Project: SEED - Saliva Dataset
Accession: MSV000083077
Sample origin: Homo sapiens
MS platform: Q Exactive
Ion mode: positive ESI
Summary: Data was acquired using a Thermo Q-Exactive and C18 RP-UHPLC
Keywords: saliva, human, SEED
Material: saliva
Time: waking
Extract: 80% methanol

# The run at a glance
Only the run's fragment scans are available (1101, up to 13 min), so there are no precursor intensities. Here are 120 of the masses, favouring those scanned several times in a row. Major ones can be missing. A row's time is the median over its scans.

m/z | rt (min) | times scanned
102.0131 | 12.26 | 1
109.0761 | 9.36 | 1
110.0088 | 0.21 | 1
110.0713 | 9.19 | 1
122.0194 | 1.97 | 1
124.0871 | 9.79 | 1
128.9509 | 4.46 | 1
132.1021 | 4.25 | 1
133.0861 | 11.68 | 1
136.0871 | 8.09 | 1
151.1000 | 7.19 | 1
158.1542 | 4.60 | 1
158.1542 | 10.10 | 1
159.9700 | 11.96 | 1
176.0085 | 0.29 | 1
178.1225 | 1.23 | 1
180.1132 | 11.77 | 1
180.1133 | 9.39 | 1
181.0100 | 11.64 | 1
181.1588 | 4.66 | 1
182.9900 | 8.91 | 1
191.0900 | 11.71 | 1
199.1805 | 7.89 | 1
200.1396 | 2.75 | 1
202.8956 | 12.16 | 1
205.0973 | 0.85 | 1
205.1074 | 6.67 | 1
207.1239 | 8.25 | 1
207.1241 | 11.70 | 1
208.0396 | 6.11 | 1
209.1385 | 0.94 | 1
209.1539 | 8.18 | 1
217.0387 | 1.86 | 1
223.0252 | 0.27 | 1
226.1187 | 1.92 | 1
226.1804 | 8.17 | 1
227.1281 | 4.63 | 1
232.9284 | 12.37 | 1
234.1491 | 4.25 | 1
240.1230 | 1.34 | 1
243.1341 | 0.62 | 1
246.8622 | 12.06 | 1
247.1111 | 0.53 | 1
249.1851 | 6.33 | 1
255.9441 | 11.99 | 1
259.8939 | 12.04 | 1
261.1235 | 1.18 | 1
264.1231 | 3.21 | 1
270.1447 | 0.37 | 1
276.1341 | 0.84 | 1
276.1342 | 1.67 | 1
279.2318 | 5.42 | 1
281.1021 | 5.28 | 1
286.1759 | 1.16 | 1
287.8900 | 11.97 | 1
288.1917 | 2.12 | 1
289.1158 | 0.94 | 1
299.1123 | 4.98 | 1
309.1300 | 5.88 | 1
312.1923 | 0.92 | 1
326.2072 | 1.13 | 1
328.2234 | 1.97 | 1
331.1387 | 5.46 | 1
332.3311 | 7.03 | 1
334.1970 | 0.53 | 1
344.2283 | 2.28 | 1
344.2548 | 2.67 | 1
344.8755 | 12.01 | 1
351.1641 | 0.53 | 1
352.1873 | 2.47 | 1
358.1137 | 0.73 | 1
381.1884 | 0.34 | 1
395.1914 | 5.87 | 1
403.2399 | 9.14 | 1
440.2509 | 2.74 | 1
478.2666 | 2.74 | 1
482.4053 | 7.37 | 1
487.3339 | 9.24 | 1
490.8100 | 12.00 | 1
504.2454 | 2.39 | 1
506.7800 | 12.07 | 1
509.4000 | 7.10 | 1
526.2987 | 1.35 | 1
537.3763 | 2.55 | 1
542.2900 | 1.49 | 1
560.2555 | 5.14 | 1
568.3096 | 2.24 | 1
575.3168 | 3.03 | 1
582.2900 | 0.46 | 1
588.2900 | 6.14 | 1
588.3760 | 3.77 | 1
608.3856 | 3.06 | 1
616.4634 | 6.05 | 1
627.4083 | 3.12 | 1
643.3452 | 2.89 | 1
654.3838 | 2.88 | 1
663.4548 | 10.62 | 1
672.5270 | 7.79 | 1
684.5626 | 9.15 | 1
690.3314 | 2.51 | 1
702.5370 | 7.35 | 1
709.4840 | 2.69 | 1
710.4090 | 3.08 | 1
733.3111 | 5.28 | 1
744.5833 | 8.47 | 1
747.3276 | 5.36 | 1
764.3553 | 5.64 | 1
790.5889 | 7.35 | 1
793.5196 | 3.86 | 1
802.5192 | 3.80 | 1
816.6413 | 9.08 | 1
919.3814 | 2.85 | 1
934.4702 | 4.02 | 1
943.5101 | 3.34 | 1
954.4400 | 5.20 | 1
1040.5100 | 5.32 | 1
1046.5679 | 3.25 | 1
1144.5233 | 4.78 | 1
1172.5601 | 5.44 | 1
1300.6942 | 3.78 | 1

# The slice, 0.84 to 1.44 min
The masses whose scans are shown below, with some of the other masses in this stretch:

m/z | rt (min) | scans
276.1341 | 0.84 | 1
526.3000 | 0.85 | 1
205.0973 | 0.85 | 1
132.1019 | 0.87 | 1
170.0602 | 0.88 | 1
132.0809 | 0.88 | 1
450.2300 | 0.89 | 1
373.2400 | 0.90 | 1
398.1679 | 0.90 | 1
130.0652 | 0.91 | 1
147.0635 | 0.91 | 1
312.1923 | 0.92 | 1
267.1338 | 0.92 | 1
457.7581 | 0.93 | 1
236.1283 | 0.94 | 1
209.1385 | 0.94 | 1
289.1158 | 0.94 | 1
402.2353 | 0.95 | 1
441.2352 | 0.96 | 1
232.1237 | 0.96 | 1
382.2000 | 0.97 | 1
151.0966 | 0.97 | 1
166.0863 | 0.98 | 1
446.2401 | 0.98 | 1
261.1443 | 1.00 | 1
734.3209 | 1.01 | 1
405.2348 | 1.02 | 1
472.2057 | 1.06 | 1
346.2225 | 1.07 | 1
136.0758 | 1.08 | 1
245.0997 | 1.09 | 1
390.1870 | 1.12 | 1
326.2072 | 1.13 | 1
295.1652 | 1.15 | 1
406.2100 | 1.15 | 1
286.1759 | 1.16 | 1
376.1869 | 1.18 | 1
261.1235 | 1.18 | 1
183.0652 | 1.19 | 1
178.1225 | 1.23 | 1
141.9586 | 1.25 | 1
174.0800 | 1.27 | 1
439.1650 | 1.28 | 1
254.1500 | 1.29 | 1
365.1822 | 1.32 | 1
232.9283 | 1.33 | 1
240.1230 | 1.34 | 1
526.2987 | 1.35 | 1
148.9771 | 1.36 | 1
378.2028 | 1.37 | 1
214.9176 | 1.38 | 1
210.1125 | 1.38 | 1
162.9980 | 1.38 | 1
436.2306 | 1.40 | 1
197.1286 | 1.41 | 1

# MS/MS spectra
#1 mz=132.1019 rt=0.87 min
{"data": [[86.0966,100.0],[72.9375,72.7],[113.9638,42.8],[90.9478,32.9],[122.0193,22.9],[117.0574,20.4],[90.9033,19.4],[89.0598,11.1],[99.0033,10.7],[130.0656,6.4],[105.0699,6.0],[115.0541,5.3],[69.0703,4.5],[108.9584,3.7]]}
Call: Mass differences fit CH2O2 to 86.0966. Ion C6H14NO2+, likely [M+H]+ of C6H13NO2; structure open.

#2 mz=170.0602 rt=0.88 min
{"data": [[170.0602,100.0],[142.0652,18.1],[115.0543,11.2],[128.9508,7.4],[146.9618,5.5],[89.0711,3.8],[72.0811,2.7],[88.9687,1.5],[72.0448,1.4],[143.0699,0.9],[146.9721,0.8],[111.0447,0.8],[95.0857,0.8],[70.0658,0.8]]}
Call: Mass differences fit CO to 142.0652. [M+H-H2O]+ of C11H9NO2; best candidate, uncertain: Indoleacrylic acid, O=C(O)C=Cc1c[nH]c2ccccc12. Confidence 0.51.
Possible structures for C11H9NO2 [M+H-H2O]+ (probability):
  51% Indoleacrylic acid, O=C(O)C=Cc1c[nH]c2ccccc12
  8% 3-amino-2-naphthoic acid, Nc1cc2ccccc2cc1C(=O)O
  41% other

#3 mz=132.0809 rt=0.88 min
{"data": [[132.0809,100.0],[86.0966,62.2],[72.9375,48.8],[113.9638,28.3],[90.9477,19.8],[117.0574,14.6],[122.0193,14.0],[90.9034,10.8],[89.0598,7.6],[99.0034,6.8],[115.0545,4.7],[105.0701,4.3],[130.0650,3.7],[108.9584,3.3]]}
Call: Best ion formula, uncertain: C9H10N+. Much of the strong signal is not assigned to this ion.

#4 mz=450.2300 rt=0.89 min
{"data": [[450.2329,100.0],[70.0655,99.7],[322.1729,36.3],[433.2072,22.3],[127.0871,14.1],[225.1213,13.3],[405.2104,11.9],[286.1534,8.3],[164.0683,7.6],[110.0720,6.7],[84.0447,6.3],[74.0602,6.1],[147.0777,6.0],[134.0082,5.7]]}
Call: By mass alone: 127.0871 C6H11N2O+, 84.0447 C4H6NO+, 74.0602 C3H8NO+, 70.0655 C4H8N+. Commonly read as 70.0655 (proline immonium), though other structures fit.

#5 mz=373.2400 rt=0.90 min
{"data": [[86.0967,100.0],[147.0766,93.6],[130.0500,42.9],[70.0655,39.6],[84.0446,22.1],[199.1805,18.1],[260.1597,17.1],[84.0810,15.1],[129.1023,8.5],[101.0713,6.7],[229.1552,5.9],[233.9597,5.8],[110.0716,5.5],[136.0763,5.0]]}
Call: By mass alone: 147.0766 C5H11N2O3+, 130.0500 C5H8NO3+, 86.0967 C5H12N+, 84.0446 C4H6NO+, 70.0655 C4H8N+. Commonly read as 86.0967 (leucine or isoleucine immonium), 84.0446 (glutamate or glutamine fragment), 70.0655 (proline immonium), though other structures fit.

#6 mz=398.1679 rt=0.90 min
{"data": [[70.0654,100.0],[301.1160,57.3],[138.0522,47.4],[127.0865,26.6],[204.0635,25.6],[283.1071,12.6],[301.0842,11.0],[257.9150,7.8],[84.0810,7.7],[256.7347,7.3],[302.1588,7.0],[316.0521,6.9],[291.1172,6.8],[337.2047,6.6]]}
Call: By mass alone: 127.0865 C6H11N2O+, 84.0810 C5H10N+, 70.0654 C4H8N+. Commonly read as 70.0654 (proline immonium), though other structures fit.

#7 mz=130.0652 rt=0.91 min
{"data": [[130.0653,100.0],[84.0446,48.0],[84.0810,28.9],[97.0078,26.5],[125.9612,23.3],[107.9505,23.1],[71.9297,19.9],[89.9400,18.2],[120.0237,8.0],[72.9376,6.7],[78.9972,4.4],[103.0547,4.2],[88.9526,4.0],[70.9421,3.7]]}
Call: Best ion formula, uncertain: C9H8N+. A better scan would help confirm this. Much of the strong signal is not assigned to this ion.

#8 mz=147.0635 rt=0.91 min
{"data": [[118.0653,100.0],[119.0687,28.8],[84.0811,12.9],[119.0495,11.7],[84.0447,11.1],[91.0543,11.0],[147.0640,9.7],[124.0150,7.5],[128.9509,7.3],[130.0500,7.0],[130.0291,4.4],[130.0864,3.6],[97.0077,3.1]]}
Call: Ion formula C9H8NO+; adduct and structure open. What was isolated is the M+1 isotope of that ion. Confidence 0.92.

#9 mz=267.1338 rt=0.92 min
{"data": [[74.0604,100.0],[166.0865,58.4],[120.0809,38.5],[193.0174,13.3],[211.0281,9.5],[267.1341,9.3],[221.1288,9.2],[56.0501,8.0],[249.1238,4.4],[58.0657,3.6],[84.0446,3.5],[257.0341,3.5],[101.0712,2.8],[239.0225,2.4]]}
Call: H-Thr-Phe-OH, C13H18N2O4, [M+H]+, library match (level 2). SMILES CC(O)C(N)C(=O)NC(Cc1ccccc1)C(=O)O. Compound class: Carboxylic acids and derivatives.

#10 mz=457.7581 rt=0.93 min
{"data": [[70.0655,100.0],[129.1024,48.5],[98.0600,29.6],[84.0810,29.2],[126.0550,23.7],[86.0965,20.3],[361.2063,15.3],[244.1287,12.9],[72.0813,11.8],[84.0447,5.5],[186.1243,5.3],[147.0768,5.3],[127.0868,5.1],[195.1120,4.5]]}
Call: By mass alone: 129.1024 C6H13N2O+, 126.0550 C6H8NO2+, 98.0600 C5H8NO+, 84.0810 C5H10N+, 70.0655 C4H8N+. Commonly read as 84.0810 (lysine or pipecolate immonium), 70.0655 (proline immonium), though other structures fit.

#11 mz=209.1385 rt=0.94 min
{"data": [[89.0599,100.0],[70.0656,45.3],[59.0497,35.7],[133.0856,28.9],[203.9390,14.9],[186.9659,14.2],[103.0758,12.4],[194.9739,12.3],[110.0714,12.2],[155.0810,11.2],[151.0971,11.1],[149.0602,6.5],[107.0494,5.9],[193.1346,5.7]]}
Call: By mass alone: 110.0714 C5H8N3+, 103.0758 C5H11O2+, 89.0599 C4H9O2+, 70.0656 C4H8N+, 59.0497 C3H7O+. Commonly read as 89.0599 (polyethylene glycol unit), 70.0656 (proline immonium), though other structures fit.

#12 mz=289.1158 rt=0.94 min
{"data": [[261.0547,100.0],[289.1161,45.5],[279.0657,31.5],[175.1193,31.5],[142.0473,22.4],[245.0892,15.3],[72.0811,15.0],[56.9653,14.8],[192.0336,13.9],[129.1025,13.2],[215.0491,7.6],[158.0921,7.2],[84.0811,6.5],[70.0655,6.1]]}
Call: Comes out with scan 9, and the two masses fit one molecule, C13H18N2O4, as [M+H]+ there and [M+Na]+ here. That would make the ion C13H18N2NaO4+.

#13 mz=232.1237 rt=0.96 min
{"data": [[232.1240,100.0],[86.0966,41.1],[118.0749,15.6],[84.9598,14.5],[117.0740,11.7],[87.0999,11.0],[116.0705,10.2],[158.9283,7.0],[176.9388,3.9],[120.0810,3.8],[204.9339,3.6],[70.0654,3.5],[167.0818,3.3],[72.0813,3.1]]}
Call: Unassigned.

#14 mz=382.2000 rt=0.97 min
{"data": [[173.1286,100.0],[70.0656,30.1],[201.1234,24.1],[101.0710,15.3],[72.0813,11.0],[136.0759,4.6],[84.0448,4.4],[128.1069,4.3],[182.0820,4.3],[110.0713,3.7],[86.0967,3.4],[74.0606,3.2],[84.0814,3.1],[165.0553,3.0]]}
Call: By mass alone: 173.1286 C8H17N2O2+, 101.0710 C4H9N2O+, 72.0813 C4H10N+, 70.0656 C4H8N+. Commonly read as 70.0656 (proline immonium), though other structures fit.

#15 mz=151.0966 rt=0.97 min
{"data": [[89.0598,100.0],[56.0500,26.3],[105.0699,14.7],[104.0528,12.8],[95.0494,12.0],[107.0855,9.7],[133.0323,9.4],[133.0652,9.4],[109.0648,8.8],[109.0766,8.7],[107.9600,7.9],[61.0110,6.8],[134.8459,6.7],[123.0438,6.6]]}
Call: Ion C6H15O4+, likely [M+H]+ of C6H14O4; structure open. Confidence 0.86.
Possible structures for C6H14O4 [M+H]+ (probability):
  19% Triethylene glycol, OCCOCCOCCO
  81% other

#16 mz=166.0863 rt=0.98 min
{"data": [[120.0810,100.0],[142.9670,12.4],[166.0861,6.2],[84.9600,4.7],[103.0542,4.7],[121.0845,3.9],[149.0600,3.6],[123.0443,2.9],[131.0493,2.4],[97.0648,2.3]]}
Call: Ion formula C9H12NO2+; adduct and structure open. Confidence 1.00. Likely class: Carboxylic acids and derivatives.

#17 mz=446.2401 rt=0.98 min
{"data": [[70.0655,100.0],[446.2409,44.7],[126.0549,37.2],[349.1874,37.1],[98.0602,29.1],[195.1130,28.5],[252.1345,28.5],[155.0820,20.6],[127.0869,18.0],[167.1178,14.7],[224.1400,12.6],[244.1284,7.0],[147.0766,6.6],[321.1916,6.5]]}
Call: Ion C22H32N5O5+, likely [M+H]+ of C22H31N5O5; structure open. Confidence 0.99. Likely class: Carboxylic acids and derivatives.
Possible structures for C22H31N5O5 [M+H]+ (probability):
  20% O=C1NCC(=O)N2CCCC2C(=O)N2CCCC2C(=O)N2CCCC2C(=O)N2CCCC12 (in silico)
  80% other

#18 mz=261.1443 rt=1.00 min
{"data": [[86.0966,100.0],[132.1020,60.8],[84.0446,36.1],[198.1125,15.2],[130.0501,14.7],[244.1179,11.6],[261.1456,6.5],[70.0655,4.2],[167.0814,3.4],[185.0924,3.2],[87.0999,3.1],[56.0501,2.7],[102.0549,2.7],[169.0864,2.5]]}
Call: Level 2: gamma-Glutamylleucine | C11H20N2O5 | [M+H]+ | CC(C)CC(N=C(O)CCC(N)C(=O)O)C(=O)O Regioisomers cannot be ruled out by MS2. Compound class: Organic acids and derivatives / Carboxylic acids and derivatives.

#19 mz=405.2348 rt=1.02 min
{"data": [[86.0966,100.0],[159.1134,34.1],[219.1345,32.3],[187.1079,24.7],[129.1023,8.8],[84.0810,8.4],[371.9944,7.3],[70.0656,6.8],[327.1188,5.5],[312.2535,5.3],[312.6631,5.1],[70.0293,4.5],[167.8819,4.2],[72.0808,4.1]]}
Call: Ion C17H33N4O7+, likely [M+H]+ of C17H32N4O7; structure open. Confidence 0.97. Likely class: Polypeptides.
Possible structures for C17H32N4O7 [M+H]+ (probability):
  44% CC(C)CC(NC(=O)C(NC(=O)C(N)CO)C(C)C)C(=O)NC(CO)C(=O)O
  4% CCC(C)C(NC(=O)C(NC(=O)C(N)CO)C(C)C)C(=O)NC(CO)C(=O)O (in silico)
  52% other

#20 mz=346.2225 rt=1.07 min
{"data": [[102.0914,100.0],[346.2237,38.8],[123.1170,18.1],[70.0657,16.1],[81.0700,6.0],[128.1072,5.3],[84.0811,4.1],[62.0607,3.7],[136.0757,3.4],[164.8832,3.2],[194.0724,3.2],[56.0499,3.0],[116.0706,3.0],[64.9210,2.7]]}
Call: Ion formula C17H32NO6+; adduct and structure open. Confidence 0.99.

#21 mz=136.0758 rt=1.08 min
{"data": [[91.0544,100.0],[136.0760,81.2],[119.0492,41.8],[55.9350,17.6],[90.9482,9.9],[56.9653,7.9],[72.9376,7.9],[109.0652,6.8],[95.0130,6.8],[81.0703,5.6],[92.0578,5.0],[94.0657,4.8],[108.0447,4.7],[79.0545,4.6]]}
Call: Ion formula C8H10NO+; adduct and structure open. Confidence 1.00.

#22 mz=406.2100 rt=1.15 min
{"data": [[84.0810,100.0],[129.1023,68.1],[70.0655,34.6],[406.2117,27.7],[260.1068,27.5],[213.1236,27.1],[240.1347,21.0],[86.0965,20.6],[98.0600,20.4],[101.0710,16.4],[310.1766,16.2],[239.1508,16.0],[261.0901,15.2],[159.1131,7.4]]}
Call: By mass alone: 129.1023 C6H13N2O+, 98.0600 C5H8NO+, 86.0965 C5H12N+, 84.0810 C5H10N+, 70.0655 C4H8N+. Commonly read as 86.0965 (leucine or isoleucine immonium), 84.0810 (lysine or pipecolate immonium), 70.0655 (proline immonium), though other structures fit.

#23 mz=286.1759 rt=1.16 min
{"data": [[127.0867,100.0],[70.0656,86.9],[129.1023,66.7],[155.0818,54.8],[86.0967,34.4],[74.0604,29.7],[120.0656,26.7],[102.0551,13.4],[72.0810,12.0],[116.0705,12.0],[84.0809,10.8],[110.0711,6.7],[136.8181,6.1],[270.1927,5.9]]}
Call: Ion C13H24N3O4+, likely [M+H]+ of C13H23N3O4; structure open. Confidence 0.95.
Possible structures for C13H23N3O4 [M+H]+ (probability):
  15% Gly-Pro-Ile, CCC(C)C(NC(=O)C1CCCN1C(=O)CN)C(=O)O
  10% Gly-Pro-Leu, CC(C)CC(NC(=O)C1CCCN1C(=O)CN)C(=O)O
  75% other

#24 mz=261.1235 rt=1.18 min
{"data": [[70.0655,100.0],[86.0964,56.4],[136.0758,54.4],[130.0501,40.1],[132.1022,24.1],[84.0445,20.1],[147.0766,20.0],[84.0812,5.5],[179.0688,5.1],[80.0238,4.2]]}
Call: Ion formula C14H17N2O3+; adduct and structure open. Confidence 1.00. Likely class: Carboxylic acids and derivatives.

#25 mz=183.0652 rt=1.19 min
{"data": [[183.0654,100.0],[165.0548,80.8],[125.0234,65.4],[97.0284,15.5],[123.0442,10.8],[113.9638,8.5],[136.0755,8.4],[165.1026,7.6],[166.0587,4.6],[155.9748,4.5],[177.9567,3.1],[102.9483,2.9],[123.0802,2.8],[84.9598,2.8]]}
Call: Ion C9H11O4+, likely [M+H]+ of C9H10O4; structure open. Confidence 0.97.

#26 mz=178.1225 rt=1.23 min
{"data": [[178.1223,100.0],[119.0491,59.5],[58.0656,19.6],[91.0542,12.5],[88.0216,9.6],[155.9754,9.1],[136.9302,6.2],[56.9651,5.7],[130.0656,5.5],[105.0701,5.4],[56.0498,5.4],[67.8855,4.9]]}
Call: Ion formula C11H16NO+; adduct and structure open. Confidence 1.00.
Possible structures for C11H16NO [M]+ (probability):
  28% (3-formylphenyl)methyl-trimethylazanium, C[N+](C)(C)Cc1cccc(C=O)c1
  27% (2-formylphenyl)methyl-trimethylazanium, C[N+](C)(C)Cc1ccccc1C=O
  16% trimethyl(phenacyl)azanium, C[N+](C)(C)CC(=O)c1ccccc1
  4% (4-formylphenyl)methyl-trimethylazanium, C[N+](C)(C)Cc1ccc(C=O)cc1
  25% other

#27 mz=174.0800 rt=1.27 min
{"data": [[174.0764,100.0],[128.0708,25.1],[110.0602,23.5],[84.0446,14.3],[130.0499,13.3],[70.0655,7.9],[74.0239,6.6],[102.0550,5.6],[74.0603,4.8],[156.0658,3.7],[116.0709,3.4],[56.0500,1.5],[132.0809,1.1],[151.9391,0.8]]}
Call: By mass alone: 70.0655 C4H8N+, 56.0500 C3H6N+. Commonly read as 70.0655 (proline immonium), though other structures fit.

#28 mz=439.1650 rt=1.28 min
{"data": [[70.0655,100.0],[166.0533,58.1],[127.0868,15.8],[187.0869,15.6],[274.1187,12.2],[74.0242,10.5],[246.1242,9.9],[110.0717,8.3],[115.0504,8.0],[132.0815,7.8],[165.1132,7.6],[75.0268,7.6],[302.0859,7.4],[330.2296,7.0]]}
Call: By mass alone: 127.0868 C6H11N2O+, 115.0504 C4H7N2O2+, 110.0717 C5H8N3+, 74.0242 C2H4NO2+, 70.0655 C4H8N+. Commonly read as 70.0655 (proline immonium), though other structures fit. Candidate ion formulas, none certain: C19H27N4O6S+ 0.29.

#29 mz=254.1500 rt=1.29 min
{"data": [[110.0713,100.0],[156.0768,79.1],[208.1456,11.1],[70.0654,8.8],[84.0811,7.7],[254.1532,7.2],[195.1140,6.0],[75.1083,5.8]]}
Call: Mass differences fit CH2O2 to 208.1456. Likely 2-(hexanoylamino)-3-(1H-imidazol-5-yl)propanoic acid, CCCCCC(=O)NC(Cc1cnc[nH]1)C(=O)O or a close isomer (C12H19N3O3, [M+H]+). Confidence 0.90. Likely class: Carboxylic acids and derivatives.
Possible structures for C12H19N3O3 [M+H]+ (probability):
  37% 2-(hexanoylamino)-3-(1H-imidazol-5-yl)propanoic acid, CCCCCC(=O)NC(Cc1cnc[nH]1)C(=O)O
  4% His-C6:0, CCCCCC(=O)NC(Cc1ncc[nH]1)C(=O)O
  59% other

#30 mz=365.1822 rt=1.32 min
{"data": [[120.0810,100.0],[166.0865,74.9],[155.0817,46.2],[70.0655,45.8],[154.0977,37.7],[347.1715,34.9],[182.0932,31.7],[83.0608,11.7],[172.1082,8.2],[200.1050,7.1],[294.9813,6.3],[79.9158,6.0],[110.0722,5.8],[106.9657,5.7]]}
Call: Mass differences fit H2O to 347.1715. Likely Gln-Ala-Phe, CC(NC(=O)C(N)CCC(N)=O)C(=O)NC(Cc1ccccc1)C(=O)O or a close isomer (C17H24N4O5, [M+H]+). Confidence 0.73. Likely class: Polypeptides.

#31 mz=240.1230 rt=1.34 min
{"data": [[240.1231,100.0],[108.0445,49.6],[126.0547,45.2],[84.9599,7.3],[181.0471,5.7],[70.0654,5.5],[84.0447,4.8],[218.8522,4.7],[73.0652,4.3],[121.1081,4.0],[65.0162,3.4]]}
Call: Ion formula C12H18NO4+; adduct and structure open. Confidence 1.00.

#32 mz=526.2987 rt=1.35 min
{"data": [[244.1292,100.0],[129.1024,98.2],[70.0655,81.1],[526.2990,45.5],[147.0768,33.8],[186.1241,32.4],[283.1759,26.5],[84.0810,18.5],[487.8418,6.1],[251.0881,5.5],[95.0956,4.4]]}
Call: Ion C23H40N7O7+, likely [M+H]+ of C23H39N7O7; structure open. Confidence 1.00. Likely class: Polypeptides.
Possible structures for C23H39N7O7 [M+H]+ (probability):
  17% NCCCCC(NC(=O)CNC(=O)C1CCCN1)C(=O)N1CCCC1C(=O)NC(CCC(N)=O)C(=O)O (in silico)
  3% NCCCCC(NC(=O)C1CCCN1C(=O)CN)C(=O)N1CCCC1C(=O)NC(CCC(N)=O)C(=O)O (in silico)
  80% other

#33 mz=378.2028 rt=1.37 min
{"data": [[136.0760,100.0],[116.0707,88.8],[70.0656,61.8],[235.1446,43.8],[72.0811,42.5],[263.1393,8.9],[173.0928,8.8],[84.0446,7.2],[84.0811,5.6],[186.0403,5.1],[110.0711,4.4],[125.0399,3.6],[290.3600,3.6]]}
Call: Ion C19H28N3O5+, likely [M+H]+ of C19H27N3O5; structure open. Confidence 0.99. Likely class: Carboxylic acids and derivatives.
Possible structures for C19H27N3O5 [M+H]+ (probability):
  27% Val-Tyr-Pro, CC(C)C(N)C(=O)NC(Cc1ccc(O)cc1)C(=O)N1CCCC1C(=O)O
  20% Tyr-Val-Pro, CC(C)C(NC(=O)C(N)Cc1ccc(O)cc1)C(=O)N1CCCC1C(=O)O
  53% other

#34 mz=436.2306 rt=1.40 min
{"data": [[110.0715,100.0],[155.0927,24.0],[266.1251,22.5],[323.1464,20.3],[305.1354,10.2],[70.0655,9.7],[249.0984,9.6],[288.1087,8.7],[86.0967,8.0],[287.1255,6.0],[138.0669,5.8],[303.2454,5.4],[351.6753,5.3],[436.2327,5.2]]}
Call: Ion C19H30N7O5+, likely [M+H]+ of C19H29N7O5; structure open. Confidence 0.93.

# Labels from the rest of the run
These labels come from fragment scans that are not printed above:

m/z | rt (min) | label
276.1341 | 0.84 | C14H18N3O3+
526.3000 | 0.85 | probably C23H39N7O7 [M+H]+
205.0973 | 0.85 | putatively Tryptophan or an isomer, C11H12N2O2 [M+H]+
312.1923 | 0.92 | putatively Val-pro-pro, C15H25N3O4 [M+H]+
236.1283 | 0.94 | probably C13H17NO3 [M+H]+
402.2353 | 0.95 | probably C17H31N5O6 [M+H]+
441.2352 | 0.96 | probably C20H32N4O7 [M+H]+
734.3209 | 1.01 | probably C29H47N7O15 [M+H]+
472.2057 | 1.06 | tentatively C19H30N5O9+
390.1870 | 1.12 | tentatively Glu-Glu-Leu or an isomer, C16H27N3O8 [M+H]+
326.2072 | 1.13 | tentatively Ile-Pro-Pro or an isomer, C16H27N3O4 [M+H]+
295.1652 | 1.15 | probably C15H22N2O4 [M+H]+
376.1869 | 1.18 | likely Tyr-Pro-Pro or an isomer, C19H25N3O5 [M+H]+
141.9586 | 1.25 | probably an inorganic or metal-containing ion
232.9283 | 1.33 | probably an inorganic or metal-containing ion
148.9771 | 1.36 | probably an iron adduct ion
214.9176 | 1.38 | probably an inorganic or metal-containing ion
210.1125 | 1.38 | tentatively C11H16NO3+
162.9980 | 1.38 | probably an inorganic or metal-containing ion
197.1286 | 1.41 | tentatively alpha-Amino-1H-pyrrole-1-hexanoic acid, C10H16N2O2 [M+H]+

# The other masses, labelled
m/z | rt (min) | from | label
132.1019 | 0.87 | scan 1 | probably C6H13NO2 [M+H]+
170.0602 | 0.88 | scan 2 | tentatively Indoleacrylic acid, C11H9NO2 [M+H-H2O]+
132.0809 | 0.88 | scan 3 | tentatively C9H10N+ (the spectrum may be mixed)
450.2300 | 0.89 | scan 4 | unassigned
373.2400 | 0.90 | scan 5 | unassigned
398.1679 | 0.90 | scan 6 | unassigned
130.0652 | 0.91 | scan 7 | tentatively C9H8N+ (the spectrum may be mixed)
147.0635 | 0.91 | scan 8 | perhaps an isotope peak of C9H8NO+
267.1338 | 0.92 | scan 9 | putatively H-Thr-Phe-OH, C13H18N2O4 [M+H]+
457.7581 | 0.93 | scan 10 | unassigned
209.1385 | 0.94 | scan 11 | unassigned
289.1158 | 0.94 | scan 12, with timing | probably [M+Na]+ of the molecule that gives 267.1338 (putatively H-Thr-Phe-OH)
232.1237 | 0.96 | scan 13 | unassigned
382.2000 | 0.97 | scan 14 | unassigned
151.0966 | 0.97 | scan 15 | probably C6H14O4 [M+H]+
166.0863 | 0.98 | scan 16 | C9H12NO2+
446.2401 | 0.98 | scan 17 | probably C22H31N5O5 [M+H]+
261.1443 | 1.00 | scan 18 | putatively gamma-Glutamylleucine or an isomer, C11H20N2O5 [M+H]+
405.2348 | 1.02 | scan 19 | probably C17H32N4O7 [M+H]+
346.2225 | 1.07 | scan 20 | C17H32NO6+
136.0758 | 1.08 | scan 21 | C8H10NO+
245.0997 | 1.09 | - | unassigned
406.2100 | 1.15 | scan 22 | unassigned
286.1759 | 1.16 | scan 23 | probably C13H23N3O4 [M+H]+
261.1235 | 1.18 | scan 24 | C14H17N2O3+
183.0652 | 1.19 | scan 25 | probably C9H10O4 [M+H]+
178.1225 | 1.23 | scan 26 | C11H16NO+
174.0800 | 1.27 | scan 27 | unassigned
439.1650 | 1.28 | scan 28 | unassigned
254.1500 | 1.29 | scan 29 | likely 2-(hexanoylamino)-3-(1H-imidazol-5-yl)propanoic acid or an isomer, C12H19N3O3 [M+H]+
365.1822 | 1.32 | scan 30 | likely Gln-Ala-Phe or an isomer, C17H24N4O5 [M+H]+
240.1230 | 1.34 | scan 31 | C12H18NO4+
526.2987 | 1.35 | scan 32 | probably C23H39N7O7 [M+H]+
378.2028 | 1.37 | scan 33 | probably C19H27N3O5 [M+H]+
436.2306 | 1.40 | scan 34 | probably C19H29N7O5 [M+H]+

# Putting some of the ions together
- At 0.92 min, 2 masses probably come from one molecule, putatively H-Thr-Phe-OH (C13H18N2O4): 267.1338 [M+H]+ and 289.1158 [M+Na]+.